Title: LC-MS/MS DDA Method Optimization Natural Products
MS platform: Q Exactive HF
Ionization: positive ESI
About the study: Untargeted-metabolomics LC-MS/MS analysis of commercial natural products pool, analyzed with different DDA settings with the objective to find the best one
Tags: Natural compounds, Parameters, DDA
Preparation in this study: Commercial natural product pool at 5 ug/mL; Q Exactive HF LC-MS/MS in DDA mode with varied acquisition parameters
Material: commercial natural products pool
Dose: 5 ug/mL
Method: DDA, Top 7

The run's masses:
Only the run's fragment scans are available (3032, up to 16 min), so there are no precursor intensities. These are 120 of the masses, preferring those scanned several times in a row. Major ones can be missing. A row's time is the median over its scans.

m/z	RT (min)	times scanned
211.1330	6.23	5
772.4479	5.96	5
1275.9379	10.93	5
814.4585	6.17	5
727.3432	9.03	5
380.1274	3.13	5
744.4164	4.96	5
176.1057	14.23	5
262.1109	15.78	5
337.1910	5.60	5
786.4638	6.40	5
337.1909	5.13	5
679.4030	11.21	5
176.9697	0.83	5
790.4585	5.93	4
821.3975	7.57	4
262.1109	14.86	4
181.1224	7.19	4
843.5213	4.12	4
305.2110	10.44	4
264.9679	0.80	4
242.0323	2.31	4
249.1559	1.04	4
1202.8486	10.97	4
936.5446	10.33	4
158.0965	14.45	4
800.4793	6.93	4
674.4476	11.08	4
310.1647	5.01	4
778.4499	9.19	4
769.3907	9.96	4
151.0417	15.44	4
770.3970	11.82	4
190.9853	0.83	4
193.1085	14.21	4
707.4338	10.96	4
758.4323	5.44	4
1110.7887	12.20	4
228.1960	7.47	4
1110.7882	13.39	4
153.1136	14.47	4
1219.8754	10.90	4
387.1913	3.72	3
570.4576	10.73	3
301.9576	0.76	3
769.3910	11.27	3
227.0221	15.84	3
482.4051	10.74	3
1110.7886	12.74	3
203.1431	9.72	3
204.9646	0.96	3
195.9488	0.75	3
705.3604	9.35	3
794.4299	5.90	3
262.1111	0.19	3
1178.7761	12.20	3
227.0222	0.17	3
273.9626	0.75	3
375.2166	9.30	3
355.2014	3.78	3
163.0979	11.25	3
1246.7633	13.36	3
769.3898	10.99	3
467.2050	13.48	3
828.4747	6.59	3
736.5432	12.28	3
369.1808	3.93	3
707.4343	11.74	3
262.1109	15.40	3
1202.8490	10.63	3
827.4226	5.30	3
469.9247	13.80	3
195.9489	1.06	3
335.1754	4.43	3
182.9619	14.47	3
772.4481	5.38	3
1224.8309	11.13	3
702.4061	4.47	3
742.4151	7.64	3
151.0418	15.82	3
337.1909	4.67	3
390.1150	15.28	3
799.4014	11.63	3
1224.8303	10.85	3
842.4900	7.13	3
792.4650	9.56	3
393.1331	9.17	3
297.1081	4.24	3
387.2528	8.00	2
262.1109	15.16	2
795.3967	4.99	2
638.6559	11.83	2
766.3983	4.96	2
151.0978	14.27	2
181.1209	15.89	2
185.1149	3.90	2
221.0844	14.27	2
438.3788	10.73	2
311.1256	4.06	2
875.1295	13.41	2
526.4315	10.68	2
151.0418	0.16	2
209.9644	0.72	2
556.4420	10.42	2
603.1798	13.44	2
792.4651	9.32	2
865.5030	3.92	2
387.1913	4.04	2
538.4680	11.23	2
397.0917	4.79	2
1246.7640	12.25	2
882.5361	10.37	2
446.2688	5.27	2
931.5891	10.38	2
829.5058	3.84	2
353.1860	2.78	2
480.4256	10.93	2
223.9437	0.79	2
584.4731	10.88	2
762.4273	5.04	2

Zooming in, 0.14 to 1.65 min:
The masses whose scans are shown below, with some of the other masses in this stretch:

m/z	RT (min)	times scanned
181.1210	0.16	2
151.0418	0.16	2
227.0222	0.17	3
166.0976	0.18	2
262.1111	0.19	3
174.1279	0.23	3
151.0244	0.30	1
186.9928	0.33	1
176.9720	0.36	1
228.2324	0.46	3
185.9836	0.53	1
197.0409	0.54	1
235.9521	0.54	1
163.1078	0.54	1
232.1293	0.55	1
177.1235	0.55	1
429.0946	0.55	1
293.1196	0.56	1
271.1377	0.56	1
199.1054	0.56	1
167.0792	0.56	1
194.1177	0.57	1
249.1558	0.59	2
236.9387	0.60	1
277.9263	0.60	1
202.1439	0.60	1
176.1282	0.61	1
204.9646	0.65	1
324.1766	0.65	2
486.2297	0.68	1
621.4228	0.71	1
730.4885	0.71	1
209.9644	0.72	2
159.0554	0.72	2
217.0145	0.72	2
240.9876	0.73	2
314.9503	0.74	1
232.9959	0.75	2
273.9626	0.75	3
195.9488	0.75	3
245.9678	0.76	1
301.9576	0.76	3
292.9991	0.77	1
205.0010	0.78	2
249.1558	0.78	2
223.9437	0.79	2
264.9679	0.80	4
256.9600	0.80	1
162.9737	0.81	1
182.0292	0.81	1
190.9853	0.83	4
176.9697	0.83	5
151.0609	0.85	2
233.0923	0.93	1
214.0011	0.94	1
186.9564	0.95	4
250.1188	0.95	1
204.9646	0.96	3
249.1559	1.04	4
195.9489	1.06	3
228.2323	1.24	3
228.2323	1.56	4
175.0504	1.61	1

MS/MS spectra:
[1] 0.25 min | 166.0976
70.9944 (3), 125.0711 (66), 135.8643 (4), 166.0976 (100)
Ion formula probably C8H12N3O+. Estimated probability 0.88.
Peak assignments:
  166.0976 = precursor
  125.0711 = C6H9N2O+ loss of C2H3N

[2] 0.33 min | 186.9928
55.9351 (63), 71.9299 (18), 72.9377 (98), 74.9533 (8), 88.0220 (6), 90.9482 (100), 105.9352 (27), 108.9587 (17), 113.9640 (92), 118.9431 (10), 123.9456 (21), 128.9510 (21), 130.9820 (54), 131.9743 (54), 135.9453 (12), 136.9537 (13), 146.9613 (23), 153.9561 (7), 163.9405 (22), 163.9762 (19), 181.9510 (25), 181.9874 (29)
Likely inorganic or metal-containing ion. Estimated probability 0.80.

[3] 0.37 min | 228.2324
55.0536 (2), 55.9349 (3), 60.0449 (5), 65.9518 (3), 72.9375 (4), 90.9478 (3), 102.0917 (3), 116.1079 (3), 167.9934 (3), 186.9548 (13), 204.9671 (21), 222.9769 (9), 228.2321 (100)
Ion formula probably C14H30NO+.

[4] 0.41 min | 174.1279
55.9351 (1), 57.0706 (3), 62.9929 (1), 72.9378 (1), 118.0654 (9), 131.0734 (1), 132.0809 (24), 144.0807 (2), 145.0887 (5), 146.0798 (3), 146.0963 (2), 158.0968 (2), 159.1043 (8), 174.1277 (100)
Likely 2,2,4-Trimethyl-1,2-dihydroquinoline, CC1=CC(C)(C)Nc2ccccc21 (C12H15N, [M+H]+). Estimated probability 0.88. Likely class: Quinolines and derivatives.
Peak assignments:
  174.1277 = precursor
  159.1043 = C11H13N+•
  158.0968 = C11H12N+ loss of CH4
  146.0963 = C10H12N+ loss of C2H4
  145.0887 = C10H11N+•
  144.0807 = C10H10N+ loss of C2H6
  132.0809 = C9H10N+ loss of C3H6
  118.0654 = C8H8N+ loss of C4H8
  57.0706 = C4H9+
Possible structures for C12H15N [M+H]+ (probability):
  2,2,4-Trimethyl-1,2-dihydroquinoline, CC1=CC(C)(C)Nc2ccccc21 (0.88)
  not listed (0.12)

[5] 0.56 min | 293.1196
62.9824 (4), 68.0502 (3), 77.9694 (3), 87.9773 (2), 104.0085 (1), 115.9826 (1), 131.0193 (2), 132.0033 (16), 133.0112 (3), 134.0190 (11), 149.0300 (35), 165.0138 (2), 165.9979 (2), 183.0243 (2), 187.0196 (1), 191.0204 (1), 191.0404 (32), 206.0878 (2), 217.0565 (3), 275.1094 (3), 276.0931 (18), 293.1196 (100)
Neutral losses: NH3 to 276.0931. Tentative formulas, best first: C11H22ClN4OS+ 0.10. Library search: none.

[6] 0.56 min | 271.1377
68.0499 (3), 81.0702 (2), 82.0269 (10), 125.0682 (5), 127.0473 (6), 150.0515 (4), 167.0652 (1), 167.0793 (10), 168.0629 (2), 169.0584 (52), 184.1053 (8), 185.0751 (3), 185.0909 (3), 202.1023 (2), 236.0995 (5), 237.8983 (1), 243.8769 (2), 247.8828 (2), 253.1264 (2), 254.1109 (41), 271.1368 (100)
Likely Negamycin, CN(CC(=O)O)NC(=O)CC(N)CC(O)CN (C9H20N4O4, [M+Na]+). Estimated probability 0.76.
Peak assignments:
  271.1368 = precursor
  254.1109 = C9H17N3NaO4+ loss of NH3
  185.0909 = C6H14N2NaO3+ loss of C3H6N2O
  184.1053 = C6H15N3NaO2+ loss of C3H5NO2
  169.0584 = C5H10N2NaO3+
  167.0793 = C6H12N2NaO2+
  150.0515 = C3H8N3O4+
  127.0473 = C3H8N2NaO2+
  125.0682 = C4H10N2NaO+
  82.0269 = C2H5NNaO+
  68.0499 = C4H6N+
Possible structures for C9H20N4O4 [M+Na]+ (probability):
  Negamycin, CN(CC(=O)O)NC(=O)CC(N)CC(O)CN (0.76)
  not listed (0.24)

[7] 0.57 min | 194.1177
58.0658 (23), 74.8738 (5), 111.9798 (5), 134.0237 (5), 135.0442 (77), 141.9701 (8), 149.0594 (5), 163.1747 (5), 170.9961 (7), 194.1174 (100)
Tentatively (4-carboxyphenyl)methyl-trimethylazanium, C[N+](C)(C)Cc1ccc(C(=O)O)cc1 (C11H16NO2, [M]+). Estimated probability 0.55.
Peak assignments:
  194.1174 = precursor
  149.0594 = C9H9O2+ loss of C2H7N
  135.0442 = C8H7O2+ loss of C3H9N
  58.0658 = C3H8N+
Possible structures for C11H16NO2 [M]+ (probability):
  (4-carboxyphenyl)methyl-trimethylazanium, C[N+](C)(C)Cc1ccc(C(=O)O)cc1 (0.55)
  (3-carboxyphenyl)methyl-trimethylazanium, C[N+](C)(C)Cc1cccc(C(=O)O)c1 (0.06)
  not listed (0.39)

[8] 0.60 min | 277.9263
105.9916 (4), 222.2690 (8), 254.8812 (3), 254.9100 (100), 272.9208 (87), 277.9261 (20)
Likely inorganic or metal-containing ion. Estimated probability 0.65.

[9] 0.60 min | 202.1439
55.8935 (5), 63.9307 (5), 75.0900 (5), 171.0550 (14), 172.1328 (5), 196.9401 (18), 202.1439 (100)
Composition C10H20NO3+; not identified further. Possibly formed in the source.

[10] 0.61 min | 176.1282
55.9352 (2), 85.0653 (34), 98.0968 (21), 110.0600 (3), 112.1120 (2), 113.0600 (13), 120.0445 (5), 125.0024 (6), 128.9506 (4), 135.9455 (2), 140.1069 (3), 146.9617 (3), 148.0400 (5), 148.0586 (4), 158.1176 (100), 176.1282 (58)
Ion C8H18NO3+, likely [M+H]+ of C8H17NO3; structure open. Estimated probability 0.73.
Peak assignments:
  176.1282 = precursor
  158.1176 = C8H16NO2+ loss of H2O
  113.0600 = C6H9O2+
  98.0968 = C6H12N+ loss of C2H6O3
  85.0653 = C5H9O+ loss of C3H9NO2

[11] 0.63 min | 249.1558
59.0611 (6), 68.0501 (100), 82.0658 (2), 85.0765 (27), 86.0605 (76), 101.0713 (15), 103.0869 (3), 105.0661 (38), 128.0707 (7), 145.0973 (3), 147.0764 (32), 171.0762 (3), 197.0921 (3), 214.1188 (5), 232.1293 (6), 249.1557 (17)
Comes out with scan 6, and together they fit one molecule, C9H20N4O4, as [M+Na]+ there and [M+H]+ here. Putatively Negamycin (C9H20N4O4, [M+H]+): CN(CC(=O)O)NC(=O)CC(N)CC(O)CN. Compound class: Organic acids and derivatives / Carboxylic acids and derivatives.
Peak assignments:
  249.1557 = precursor
  232.1293 = C9H18N3O4+ loss of NH3
  214.1188 = C9H16N3O3+ loss of H2O + NH3
  171.0762 = C7H11N2O3+
  147.0764 = C5H11N2O3+
  145.0973 = C6H13N2O2+
  128.0707 = C6H10NO2+
  105.0661 = C3H9N2O2+
  103.0869 = C4H11N2O+
  101.0713 = C4H9N2O+
  86.0605 = C4H8NO+
  85.0765 = C4H9N2+
  68.0501 = C4H6N+
  59.0611 = C2H7N2+

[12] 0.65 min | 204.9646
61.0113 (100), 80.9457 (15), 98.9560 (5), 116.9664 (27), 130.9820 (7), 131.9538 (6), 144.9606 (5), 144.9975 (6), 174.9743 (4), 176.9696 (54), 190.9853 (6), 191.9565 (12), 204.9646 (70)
Likely inorganic or metal-containing ion. Estimated probability 0.80.

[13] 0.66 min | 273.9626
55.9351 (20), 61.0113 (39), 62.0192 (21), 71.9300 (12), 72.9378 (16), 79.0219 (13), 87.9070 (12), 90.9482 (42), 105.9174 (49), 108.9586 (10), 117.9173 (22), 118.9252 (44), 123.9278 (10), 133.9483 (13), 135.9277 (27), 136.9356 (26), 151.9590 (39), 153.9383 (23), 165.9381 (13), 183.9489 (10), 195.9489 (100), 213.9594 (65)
Likely inorganic or metal-containing ion. Estimated probability 0.80.

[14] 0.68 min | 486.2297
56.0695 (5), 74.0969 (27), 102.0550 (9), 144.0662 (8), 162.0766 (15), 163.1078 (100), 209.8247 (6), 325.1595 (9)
Ion C18H36N3O12+, likely [M+H]+ of C18H35N3O12; structure open. Estimated probability 0.96. Likely class: Organooxygen compounds.
Peak assignments:
  163.1078 = C6H15N2O3+
  162.0766 = C6H12NO4+
  144.0662 = C6H10NO3+
  102.0550 = C4H8NO2+
  74.0969 = C4H12N+
Possible structures for C18H35N3O12 [M+H]+ (probability):
  kanamycin X, NC1CC(N)C(OC2OC(CO)C(O)C(O)C2O)C(O)C1OC1OC(CO)C(O)C(N)C1O (0.06)
  NCC1OC(OC2C(N)CC(N)C(OC3OC(CO)C(O)C(O)C3O)C2O)C(O)C(O)C1O (0.06)
  not listed (0.88)

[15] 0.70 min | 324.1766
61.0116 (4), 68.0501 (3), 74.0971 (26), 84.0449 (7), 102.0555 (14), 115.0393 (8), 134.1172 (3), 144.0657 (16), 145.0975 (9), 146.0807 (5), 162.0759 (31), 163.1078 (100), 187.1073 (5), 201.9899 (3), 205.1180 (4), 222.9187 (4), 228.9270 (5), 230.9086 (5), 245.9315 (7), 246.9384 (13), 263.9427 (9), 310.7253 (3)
Ion C12H26N3O7+, likely [M+H]+ of C12H25N3O7; structure open. Estimated probability 0.95. Likely class: Organooxygen compounds.
Peak assignments:
  205.1180 = C8H17N2O4+
  187.1073 = C8H15N2O3+
  163.1078 = C6H15N2O3+
  162.0759 = C6H12NO4+
  146.0807 = C6H12NO3+
  145.0975 = C6H13N2O2+
  144.0657 = C6H10NO3+
  115.0393 = C5H7O3+
  102.0555 = C4H8NO2+
  84.0449 = C4H6NO+
  74.0971 = C4H12N+
Possible structures for C12H25N3O7 [M+H]+ (probability):
  4-O-(6-Amino-6-deoxy-glucopyranosyl)-2-deoxy-streptamine, NCC1OC(OC2C(N)CC(N)C(O)C2O)C(O)C(O)C1O (0.27)
  Paromamine, NC1CC(N)C(OC2OC(CO)C(O)C(O)C2N)C(O)C1O (0.21)
  Tobramycin, fragment AB or degraded, NC1CC(N)C(OC2OC(CO)C(O)C(N)C2O)C(O)C1O (0.10)
  not listed (0.42)

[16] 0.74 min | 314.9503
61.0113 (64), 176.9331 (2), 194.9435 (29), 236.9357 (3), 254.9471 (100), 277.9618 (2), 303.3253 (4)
Likely inorganic or metal-containing ion. Estimated probability 0.80.

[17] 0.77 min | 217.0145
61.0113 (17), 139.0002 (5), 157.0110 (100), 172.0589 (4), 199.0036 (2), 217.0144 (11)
Ion formula probably C6H10NaO5S+. This spectrum alone may not be enough to confirm it. Estimated probability 0.66.
Peak assignments:
  217.0144 = precursor
  157.0110 = C4H6NaO5+ loss of C2H4S
  139.0002 = C4H4NaO4+ loss of C2H6OS
  61.0113 = C2H5S+

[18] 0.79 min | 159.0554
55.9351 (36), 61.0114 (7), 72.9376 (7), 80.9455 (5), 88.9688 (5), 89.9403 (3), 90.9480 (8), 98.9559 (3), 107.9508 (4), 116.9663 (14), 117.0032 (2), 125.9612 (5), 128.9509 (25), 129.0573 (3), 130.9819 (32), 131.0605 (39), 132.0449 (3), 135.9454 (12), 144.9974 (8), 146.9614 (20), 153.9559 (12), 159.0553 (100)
Neutral losses: CO to 131.0605. Fragments with one fitting formula: 131.0605 C8H7N2+. Formula: undetermined. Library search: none.

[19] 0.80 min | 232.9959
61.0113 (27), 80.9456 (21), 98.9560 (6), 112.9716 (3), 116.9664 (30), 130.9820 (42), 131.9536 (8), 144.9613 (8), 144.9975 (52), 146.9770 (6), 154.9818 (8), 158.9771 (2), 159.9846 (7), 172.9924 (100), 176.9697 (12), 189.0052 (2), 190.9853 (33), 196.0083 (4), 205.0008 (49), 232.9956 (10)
Likely inorganic or metal-containing ion. This scan alone may not settle the call. Estimated probability 0.78.

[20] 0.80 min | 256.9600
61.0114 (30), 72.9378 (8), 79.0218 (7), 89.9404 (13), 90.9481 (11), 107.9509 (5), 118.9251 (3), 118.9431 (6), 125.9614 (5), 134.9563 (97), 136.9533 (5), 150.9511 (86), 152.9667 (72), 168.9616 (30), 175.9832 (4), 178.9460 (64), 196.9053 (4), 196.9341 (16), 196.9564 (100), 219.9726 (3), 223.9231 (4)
Likely inorganic or metal-containing ion. Estimated probability 0.80.

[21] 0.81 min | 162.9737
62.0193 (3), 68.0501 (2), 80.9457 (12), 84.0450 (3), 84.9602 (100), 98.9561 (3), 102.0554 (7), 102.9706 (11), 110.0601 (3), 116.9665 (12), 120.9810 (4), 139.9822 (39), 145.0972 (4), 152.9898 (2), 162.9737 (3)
Likely inorganic or metal-containing ion. Estimated probability 0.80.

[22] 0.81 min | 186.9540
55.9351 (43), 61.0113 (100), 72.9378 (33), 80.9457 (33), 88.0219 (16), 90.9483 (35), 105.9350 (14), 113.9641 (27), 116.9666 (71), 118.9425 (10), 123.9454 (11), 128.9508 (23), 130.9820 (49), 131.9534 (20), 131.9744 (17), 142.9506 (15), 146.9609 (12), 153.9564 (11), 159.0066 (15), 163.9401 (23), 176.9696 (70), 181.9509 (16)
Likely inorganic or metal-containing ion. Estimated probability 0.80.

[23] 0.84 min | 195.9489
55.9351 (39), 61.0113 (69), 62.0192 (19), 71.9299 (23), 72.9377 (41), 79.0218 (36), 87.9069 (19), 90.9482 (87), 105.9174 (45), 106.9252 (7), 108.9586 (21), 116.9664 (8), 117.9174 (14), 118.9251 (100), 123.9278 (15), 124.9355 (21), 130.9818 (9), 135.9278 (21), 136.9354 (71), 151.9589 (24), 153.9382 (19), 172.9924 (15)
Likely inorganic or metal-containing ion. Estimated probability 0.80.

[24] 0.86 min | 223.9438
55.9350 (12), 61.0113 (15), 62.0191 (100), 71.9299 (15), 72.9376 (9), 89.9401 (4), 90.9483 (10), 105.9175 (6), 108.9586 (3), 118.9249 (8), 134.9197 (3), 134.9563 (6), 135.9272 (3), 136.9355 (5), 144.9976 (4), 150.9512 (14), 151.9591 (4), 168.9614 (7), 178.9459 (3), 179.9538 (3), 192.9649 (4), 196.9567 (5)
Likely inorganic or metal-containing ion. Estimated probability 0.80.

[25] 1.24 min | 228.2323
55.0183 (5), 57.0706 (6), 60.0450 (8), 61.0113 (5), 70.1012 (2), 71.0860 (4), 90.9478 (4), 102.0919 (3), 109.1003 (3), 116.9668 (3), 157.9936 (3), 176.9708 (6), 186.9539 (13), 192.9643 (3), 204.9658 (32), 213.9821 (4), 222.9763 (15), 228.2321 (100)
Ion formula probably C14H30NO+.

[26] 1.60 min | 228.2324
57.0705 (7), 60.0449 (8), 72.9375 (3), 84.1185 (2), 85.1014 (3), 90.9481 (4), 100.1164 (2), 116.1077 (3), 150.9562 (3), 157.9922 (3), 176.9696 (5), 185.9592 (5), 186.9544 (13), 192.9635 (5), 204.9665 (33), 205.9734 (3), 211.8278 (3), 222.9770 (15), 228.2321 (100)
Ion formula probably C14H30NO+.

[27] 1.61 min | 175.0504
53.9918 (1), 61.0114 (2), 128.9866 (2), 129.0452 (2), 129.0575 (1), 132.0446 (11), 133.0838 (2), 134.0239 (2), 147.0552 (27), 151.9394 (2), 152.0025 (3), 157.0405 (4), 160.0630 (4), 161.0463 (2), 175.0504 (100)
Likely Toluene diisocyanate, Cc1ccc(N=C=O)cc1N=C=O (C9H6N2O2, [M+H]+). Estimated probability 0.72.
Peak assignments:
  175.0504 = precursor
  157.0405 = C9H5N2O+ loss of H2O
  147.0552 = C8H7N2O+ loss of CO
  134.0239 = C7H4NO2+ loss of C2H3N
  132.0446 = C8H6NO+ loss of HNCO
  129.0452 = C8H5N2+ loss of CH2O2
Possible structures for C9H6N2O2 [M+H]+ (probability):
  Toluene diisocyanate, Cc1ccc(N=C=O)cc1N=C=O (0.72)
  toluene 2,6-diisocyanate, Cc1c(N=C=O)cccc1N=C=O (0.11)
  not listed (0.17)

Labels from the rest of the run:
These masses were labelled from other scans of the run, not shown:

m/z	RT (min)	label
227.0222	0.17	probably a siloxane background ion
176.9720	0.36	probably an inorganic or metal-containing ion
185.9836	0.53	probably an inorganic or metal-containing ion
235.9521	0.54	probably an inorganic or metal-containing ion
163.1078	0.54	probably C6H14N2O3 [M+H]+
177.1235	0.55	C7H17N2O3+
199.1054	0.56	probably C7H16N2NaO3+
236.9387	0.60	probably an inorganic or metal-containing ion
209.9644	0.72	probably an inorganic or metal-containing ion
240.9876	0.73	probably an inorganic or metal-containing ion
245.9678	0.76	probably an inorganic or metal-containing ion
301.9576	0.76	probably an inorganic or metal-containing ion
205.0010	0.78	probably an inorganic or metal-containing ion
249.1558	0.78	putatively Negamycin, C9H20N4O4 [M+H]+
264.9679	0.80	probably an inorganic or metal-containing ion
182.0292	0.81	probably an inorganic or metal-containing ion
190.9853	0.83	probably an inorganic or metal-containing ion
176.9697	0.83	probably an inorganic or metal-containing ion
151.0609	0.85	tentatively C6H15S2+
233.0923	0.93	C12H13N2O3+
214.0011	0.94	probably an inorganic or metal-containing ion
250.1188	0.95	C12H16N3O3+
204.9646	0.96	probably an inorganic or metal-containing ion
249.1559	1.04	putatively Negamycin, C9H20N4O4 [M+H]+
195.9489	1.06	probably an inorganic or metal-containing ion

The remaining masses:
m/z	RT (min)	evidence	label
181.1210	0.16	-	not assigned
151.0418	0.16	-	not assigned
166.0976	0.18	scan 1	tentatively C8H12N3O+
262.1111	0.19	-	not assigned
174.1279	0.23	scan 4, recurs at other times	likely 2,2,4-Trimethyl-1,2-dihydroquinoline, C12H15N [M+H]+, usually a lab contaminant (perhaps background, or a peak's tail)
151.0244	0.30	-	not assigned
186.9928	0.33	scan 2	probably an inorganic or metal-containing ion
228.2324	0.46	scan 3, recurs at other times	tentatively C14H30NO+ (perhaps background, or a peak's tail)
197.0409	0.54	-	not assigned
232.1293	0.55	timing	probably [M+H-NH3]+ of the molecule that gives 249.1558 (putatively Negamycin)
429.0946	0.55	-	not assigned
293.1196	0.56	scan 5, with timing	probably [M+2Na-H]+ of the molecule that gives 249.1558 (putatively Negamycin)
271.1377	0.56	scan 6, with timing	probably [M+Na]+ of the molecule that gives 249.1558 (putatively Negamycin)
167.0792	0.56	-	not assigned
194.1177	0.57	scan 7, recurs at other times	tentatively (4-carboxyphenyl)methyl-trimethylazanium, C11H16NO2 [M]+, usually a lab contaminant (perhaps background, or a peak's tail)
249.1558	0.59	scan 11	putatively Negamycin, C9H20N4O4 [M+H]+
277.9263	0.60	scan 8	probably an inorganic or metal-containing ion
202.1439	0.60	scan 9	probably C10H20NO3+
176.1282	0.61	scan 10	probably C8H17NO3 [M+H]+
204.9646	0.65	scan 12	probably an inorganic or metal-containing ion
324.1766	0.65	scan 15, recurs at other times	probably C12H25N3O7 [M+H]+ (perhaps background, or a peak's tail)
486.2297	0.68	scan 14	probably C18H35N3O12 [M+H]+
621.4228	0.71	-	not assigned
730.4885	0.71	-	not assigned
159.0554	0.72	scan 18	not assigned
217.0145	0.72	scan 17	tentatively C6H10NaO5S+
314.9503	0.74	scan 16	probably an inorganic or metal-containing ion
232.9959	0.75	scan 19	probably an inorganic or metal-containing ion
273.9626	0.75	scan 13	probably an inorganic or metal-containing ion
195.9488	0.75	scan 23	probably an inorganic or metal-containing ion
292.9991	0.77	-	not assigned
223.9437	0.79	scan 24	probably an inorganic or metal-containing ion
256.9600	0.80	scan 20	probably an inorganic or metal-containing ion
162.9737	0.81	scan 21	probably an inorganic or metal-containing ion
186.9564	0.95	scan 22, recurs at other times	probably an inorganic or metal-containing ion (perhaps background, or a peak's tail)
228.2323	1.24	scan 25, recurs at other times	tentatively C14H30NO+ (perhaps background, or a peak's tail)
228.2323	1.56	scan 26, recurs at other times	tentatively C14H30NO+ (perhaps background, or a peak's tail)
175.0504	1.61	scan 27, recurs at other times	likely Toluene diisocyanate, C9H6N2O2 [M+H]+, usually a lab contaminant (perhaps background, or a peak's tail)

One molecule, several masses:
- At 0.59 min, 4 masses probably come from one molecule, putatively Negamycin (C9H20N4O4): 249.1558 [M+H]+, 271.1377 [M+Na]+, 293.1196 [M+2Na-H]+ and 232.1293 [M+H-NH3]+.